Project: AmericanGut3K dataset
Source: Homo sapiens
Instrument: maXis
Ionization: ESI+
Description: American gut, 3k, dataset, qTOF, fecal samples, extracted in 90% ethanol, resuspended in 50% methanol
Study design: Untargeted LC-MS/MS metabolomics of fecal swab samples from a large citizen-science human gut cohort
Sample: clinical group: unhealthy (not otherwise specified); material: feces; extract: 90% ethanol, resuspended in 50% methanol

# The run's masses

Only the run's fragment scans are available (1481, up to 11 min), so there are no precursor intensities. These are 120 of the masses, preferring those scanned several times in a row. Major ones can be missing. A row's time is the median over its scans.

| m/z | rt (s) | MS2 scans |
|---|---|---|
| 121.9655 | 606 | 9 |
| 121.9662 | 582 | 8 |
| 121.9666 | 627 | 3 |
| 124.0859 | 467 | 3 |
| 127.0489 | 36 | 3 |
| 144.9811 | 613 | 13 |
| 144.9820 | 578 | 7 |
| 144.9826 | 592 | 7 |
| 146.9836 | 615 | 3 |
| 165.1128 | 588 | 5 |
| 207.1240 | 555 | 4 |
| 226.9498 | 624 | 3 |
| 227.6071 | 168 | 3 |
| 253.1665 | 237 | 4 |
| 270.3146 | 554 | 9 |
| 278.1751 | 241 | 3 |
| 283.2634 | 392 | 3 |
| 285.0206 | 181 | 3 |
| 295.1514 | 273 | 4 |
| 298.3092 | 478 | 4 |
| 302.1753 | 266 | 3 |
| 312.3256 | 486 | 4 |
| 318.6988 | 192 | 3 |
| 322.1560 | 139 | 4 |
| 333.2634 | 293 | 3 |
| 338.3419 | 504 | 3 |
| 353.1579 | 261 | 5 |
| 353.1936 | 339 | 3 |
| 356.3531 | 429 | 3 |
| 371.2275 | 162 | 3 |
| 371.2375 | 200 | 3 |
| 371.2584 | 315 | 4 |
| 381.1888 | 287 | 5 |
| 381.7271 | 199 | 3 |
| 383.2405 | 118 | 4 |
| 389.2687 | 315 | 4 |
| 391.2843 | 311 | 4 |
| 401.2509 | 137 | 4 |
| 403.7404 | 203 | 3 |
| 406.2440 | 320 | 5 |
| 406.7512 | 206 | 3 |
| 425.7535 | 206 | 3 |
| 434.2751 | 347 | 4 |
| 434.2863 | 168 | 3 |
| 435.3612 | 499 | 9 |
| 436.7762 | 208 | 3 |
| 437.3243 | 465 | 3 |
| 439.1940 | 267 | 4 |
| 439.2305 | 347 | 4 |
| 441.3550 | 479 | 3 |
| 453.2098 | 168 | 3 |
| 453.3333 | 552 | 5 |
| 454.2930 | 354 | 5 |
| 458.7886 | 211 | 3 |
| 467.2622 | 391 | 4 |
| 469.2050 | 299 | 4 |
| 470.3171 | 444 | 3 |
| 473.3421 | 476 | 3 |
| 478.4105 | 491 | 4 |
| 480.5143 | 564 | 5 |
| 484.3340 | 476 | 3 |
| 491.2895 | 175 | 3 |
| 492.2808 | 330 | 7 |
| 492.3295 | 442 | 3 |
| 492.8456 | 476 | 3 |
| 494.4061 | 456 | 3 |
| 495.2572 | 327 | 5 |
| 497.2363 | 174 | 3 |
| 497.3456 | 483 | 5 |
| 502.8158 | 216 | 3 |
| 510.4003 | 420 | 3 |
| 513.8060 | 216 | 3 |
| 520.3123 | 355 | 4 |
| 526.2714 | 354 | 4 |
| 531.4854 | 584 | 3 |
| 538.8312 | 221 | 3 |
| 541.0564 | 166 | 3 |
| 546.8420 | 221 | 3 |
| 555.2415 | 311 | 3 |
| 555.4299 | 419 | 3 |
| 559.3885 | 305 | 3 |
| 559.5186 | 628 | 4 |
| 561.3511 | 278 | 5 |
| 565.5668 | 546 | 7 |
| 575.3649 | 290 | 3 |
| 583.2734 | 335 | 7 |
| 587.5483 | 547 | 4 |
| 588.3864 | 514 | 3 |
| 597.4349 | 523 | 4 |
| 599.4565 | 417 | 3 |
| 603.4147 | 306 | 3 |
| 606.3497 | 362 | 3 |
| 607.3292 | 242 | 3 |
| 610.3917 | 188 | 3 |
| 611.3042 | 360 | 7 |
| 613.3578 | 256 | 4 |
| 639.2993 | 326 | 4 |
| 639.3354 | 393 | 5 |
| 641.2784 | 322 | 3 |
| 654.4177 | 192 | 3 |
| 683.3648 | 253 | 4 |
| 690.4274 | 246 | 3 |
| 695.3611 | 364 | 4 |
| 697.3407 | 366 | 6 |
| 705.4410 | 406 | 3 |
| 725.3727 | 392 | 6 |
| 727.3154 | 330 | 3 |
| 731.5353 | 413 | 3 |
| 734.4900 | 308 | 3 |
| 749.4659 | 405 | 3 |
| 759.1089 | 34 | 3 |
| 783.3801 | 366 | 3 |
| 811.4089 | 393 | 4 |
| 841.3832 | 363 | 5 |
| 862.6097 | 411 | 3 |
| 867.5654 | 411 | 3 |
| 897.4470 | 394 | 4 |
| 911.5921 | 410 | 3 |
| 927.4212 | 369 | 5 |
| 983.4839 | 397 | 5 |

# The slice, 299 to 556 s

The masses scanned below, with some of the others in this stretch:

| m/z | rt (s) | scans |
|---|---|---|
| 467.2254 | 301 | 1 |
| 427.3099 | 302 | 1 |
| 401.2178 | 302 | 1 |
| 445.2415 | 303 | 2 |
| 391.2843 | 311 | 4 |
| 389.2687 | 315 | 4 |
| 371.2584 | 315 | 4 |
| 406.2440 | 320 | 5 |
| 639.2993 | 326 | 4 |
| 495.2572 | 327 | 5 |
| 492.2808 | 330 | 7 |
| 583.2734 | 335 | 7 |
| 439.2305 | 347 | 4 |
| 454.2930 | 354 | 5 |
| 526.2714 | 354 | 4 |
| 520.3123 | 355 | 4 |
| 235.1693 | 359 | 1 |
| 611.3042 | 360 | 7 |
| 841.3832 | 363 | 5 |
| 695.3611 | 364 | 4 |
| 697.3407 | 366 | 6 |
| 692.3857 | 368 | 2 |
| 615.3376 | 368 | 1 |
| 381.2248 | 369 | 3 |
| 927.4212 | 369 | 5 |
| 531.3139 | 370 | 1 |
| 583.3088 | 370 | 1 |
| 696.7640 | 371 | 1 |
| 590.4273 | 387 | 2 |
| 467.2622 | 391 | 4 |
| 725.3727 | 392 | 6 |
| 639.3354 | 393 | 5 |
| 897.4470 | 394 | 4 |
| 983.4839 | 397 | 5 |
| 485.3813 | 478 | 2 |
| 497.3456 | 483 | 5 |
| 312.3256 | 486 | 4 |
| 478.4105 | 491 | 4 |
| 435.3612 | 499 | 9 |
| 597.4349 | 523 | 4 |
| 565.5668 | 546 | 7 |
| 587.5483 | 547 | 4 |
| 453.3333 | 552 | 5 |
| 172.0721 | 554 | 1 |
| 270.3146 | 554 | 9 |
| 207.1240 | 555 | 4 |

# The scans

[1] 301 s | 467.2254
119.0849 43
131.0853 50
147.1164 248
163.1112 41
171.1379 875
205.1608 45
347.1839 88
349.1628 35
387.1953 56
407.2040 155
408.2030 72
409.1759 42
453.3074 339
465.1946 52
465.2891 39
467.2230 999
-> Tentative composition C22H36NaO9+. A better scan would help confirm this. Confidence 0.60.
Fragment ions:
467.2230 C22H36NaO9+ (precursor)
407.2040 C20H32NaO7+
171.1379 C10H19O2+
163.1112 C11H15O+
147.1164 C11H15+
131.0853 C10H11+
119.0849 C9H11+

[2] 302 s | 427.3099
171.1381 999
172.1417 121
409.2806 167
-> Low-mass fragments fit 171.1381 C10H19O2+. Tentative formulas, best first: C22H43N4O2S+ 0.35.

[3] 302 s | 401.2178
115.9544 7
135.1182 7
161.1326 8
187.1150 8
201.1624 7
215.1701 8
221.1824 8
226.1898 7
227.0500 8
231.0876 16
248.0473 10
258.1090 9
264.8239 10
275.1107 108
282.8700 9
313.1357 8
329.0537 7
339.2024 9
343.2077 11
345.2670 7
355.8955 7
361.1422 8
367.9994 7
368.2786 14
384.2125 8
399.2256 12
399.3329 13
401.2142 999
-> Low-mass fragments fit 161.1326 C12H17+.

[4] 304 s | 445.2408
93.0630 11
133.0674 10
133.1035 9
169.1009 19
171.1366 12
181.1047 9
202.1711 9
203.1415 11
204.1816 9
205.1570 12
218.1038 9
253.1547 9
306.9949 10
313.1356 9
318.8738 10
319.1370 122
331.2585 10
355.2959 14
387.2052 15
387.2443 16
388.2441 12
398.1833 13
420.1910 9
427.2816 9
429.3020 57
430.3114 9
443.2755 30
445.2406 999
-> Ion C20H38NaO9+, likely [M+Na]+ of C20H38O9; structure open. A better scan would help confirm this. Confidence 0.90.
Fragment ions:
445.2406 C20H38NaO9+ (precursor)
171.1366 C10H19O2+
169.1009 C13H13+
Candidates for C20H38O9 [M+Na]+, with the chance of each:
CCCCCCCC(=O)OCCOCCOCCOCCOCCOCC(=O)O 41%
CCCCC(CC)C(=O)OCCOCCOCCOCCOCCOCC(=O)O 24%
something else 35%

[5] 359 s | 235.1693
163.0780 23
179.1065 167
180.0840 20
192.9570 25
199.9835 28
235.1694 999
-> Ion C15H23O2+, likely [M+H]+ of C15H22O2; structure open. Confidence 0.90.
Fragment ions:
235.1694 C15H23O2+ (precursor)
179.1065 C11H15O2+

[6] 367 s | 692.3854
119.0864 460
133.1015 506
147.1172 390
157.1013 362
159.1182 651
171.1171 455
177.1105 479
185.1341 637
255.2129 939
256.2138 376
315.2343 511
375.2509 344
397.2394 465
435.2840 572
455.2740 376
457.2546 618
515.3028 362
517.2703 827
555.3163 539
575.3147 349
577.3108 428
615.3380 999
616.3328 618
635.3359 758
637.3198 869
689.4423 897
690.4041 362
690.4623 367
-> Tentative composition C33H58NO14+. A better scan would help confirm this.

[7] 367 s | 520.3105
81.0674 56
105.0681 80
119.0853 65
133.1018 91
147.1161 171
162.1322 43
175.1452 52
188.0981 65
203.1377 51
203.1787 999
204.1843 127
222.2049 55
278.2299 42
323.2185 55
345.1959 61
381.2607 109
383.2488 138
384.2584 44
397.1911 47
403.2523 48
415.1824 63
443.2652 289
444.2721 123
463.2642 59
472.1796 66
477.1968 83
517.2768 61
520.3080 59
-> Tentative composition C25H46NO10+. Confidence 0.70.
Fragment ions:
520.3080 C25H46NO10+ (precursor)
444.2721 C23H40O8+•
443.2652 C23H39O8+
384.2584 C17H38NO8+
381.2607 C22H37O5+
203.1787 C15H23+
147.1161 C11H15+
133.1018 C10H13+
119.0853 C9H11+

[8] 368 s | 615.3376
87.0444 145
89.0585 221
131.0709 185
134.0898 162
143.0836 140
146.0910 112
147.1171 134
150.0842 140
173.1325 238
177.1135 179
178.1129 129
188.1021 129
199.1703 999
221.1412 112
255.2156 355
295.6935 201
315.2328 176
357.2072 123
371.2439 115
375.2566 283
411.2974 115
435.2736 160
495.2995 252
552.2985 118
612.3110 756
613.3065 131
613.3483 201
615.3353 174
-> Tentative composition C31H51O12+. A better scan would help confirm this.

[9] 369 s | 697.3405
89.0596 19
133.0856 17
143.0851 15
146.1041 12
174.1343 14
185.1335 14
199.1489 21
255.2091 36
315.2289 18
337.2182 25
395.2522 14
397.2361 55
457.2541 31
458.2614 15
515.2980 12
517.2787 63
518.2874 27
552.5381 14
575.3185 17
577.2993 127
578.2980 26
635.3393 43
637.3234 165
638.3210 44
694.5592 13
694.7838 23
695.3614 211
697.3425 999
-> Tentative composition C33H54NaO14+. A better scan would help confirm this. Confidence 0.80.
Fragment ions:
697.3425 C33H54NaO14+ (precursor)
637.3234 C33H49O12+
635.3393 C32H52NaO11+
517.2787 C27H42NaO8+
457.2541 C25H38NaO6+
397.2361 C23H34NaO4+
315.2289 C19H32NaO2+
199.1489 C15H19+
143.0851 C11H11+
133.0856 C6H13O3+
89.0596 C4H9O2+

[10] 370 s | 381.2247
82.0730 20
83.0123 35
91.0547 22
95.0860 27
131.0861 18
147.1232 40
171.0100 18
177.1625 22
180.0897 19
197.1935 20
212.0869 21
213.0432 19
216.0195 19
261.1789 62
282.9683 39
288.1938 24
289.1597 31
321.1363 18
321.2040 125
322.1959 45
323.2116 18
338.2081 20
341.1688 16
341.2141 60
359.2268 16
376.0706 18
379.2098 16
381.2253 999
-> Tentative composition C19H34NaO6+. A better scan would help confirm this.

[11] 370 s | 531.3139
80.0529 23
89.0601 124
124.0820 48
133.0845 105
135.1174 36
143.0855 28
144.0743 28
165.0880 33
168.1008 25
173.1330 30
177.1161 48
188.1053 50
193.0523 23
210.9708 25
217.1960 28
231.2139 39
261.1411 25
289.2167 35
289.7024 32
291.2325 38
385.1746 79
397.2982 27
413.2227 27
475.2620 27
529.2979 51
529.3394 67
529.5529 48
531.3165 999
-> Low-mass fragments fit 173.1330 C13H17+, 143.0855 C11H11+, 135.1174 C10H15+, 89.0601 C4H9O2+.

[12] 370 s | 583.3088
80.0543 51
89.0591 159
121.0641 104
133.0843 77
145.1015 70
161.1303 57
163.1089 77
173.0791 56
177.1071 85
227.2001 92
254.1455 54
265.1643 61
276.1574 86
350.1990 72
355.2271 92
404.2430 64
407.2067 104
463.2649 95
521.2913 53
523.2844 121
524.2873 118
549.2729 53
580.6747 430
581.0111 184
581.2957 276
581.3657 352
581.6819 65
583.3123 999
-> Mass differences fit C2H4O2 to 523.2844. Low-mass fragments fit 145.1015 C11H13+, 89.0591 C4H9O2+.

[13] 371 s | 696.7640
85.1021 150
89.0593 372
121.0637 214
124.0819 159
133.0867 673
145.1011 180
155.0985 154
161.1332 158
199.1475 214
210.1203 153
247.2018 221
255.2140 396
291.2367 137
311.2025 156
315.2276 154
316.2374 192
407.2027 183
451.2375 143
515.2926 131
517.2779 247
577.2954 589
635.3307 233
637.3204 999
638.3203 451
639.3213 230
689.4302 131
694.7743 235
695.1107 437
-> Low-mass fragments fit 161.1332 C12H17+, 145.1011 C11H13+, 89.0593 C4H9O2+.

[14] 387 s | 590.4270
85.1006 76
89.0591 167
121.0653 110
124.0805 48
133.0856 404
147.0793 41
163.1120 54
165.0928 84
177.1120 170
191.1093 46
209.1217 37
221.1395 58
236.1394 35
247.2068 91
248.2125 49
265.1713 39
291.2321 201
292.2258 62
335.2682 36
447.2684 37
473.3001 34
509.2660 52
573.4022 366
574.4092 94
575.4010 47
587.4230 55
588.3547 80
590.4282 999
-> Ion C31H60NO9+, likely [M+NH4]+ of C31H56O9; structure open. Confidence 0.99.
Fragment ions:
590.4282 C31H60NO9+ (precursor)
573.4022 C31H57O9+
292.2258 C18H30NO2+
291.2321 C19H31O2+
248.2125 C17H28O+•
163.1120 C11H15O+
147.0793 C10H11O+
121.0653 C8H9O+
85.1006 C6H13+
Candidates for C31H56O9 [M+NH4]+, with the chance of each:
CCCCCCCCCc1ccc(OCCOCCOCCOCCOCCOCCOCCOCCO)cc1 42%
CCCCCCC(C)(C)c1ccc(OCCOCCOCCOCCOCCOCCOCCOCCO)cc1 14%
CCC(C)CCC(CC)c1ccc(OCCOCCOCCOCCOCCOCCOCCOCCO)cc1 5%
CCCCCCCCCc1ccccc1OCCOCCOCCOCCOCCOCCOCCOCCO 3%
something else 36%

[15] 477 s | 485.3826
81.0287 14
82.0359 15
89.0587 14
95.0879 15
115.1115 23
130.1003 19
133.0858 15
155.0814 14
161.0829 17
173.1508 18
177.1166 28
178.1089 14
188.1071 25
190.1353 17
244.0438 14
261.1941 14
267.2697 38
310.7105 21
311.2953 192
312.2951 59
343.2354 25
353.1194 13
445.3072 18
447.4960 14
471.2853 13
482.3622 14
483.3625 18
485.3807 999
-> Composition C28H53O6+; not identified further. Confidence 0.94.
Fragment ions:
485.3807 C28H53O6+ (precursor)
311.2953 C20H39O2+
115.1115 C7H15O+

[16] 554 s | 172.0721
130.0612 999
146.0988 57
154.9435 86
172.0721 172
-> Ion C6H10N3O3+, likely [M+H]+ of C6H9N3O3; structure open. Confidence 0.92.
Fragment ions:
172.0721 C6H10N3O3+ (precursor)
130.0612 C4H8N3O2+

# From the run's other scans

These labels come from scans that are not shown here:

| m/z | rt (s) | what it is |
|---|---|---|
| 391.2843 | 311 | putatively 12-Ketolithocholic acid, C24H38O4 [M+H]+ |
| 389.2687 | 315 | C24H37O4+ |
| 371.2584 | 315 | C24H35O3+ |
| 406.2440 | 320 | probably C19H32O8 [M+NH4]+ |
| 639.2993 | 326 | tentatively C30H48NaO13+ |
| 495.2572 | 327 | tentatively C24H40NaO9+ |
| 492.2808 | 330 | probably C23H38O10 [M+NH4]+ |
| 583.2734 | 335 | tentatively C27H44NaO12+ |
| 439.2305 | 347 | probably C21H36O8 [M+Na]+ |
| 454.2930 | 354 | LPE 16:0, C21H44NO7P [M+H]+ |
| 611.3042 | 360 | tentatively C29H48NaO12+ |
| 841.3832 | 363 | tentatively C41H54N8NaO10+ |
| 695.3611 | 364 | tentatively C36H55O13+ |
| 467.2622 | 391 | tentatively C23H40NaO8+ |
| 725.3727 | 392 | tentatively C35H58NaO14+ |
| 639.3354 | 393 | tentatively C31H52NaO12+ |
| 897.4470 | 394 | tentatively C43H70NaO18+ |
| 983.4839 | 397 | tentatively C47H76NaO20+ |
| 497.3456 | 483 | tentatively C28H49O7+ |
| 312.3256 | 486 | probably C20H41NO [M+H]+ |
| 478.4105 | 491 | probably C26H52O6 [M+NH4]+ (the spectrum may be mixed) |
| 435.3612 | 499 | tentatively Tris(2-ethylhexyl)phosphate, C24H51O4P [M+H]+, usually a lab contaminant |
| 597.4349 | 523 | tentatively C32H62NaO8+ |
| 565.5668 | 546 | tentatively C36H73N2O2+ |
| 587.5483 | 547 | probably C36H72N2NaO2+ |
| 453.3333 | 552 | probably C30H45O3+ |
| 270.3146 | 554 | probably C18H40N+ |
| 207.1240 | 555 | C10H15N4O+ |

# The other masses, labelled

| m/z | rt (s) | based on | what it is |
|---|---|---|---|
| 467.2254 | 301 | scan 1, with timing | tentatively C22H36NaO9+, though it may just be [M+2Na-H]+ of the molecule that gives 445.2415 (C20H38O9) |
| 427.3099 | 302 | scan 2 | not assigned |
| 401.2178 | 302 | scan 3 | not assigned |
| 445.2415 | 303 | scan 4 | probably C20H38O9 [M+Na]+ |
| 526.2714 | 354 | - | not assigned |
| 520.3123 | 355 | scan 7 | tentatively C25H46NO10+ |
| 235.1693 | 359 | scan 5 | probably C15H22O2 [M+H]+ |
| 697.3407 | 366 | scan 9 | tentatively C33H54NaO14+ |
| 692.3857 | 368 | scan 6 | tentatively C33H58NO14+ |
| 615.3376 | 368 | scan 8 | tentatively C31H51O12+ |
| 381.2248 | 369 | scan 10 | tentatively C19H34NaO6+ |
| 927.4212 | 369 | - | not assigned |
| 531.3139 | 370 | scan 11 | not assigned |
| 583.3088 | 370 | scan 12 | not assigned |
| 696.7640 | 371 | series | probably an ethoxylated polymer, in a series 44.026 Da apart in neutral mass |
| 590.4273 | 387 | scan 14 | probably C31H56O9 [M+NH4]+, in a PEG-type series, so probably a contaminant |
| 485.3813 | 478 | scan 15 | C28H53O6+ |
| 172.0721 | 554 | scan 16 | probably C6H9N3O3 [M+H]+ |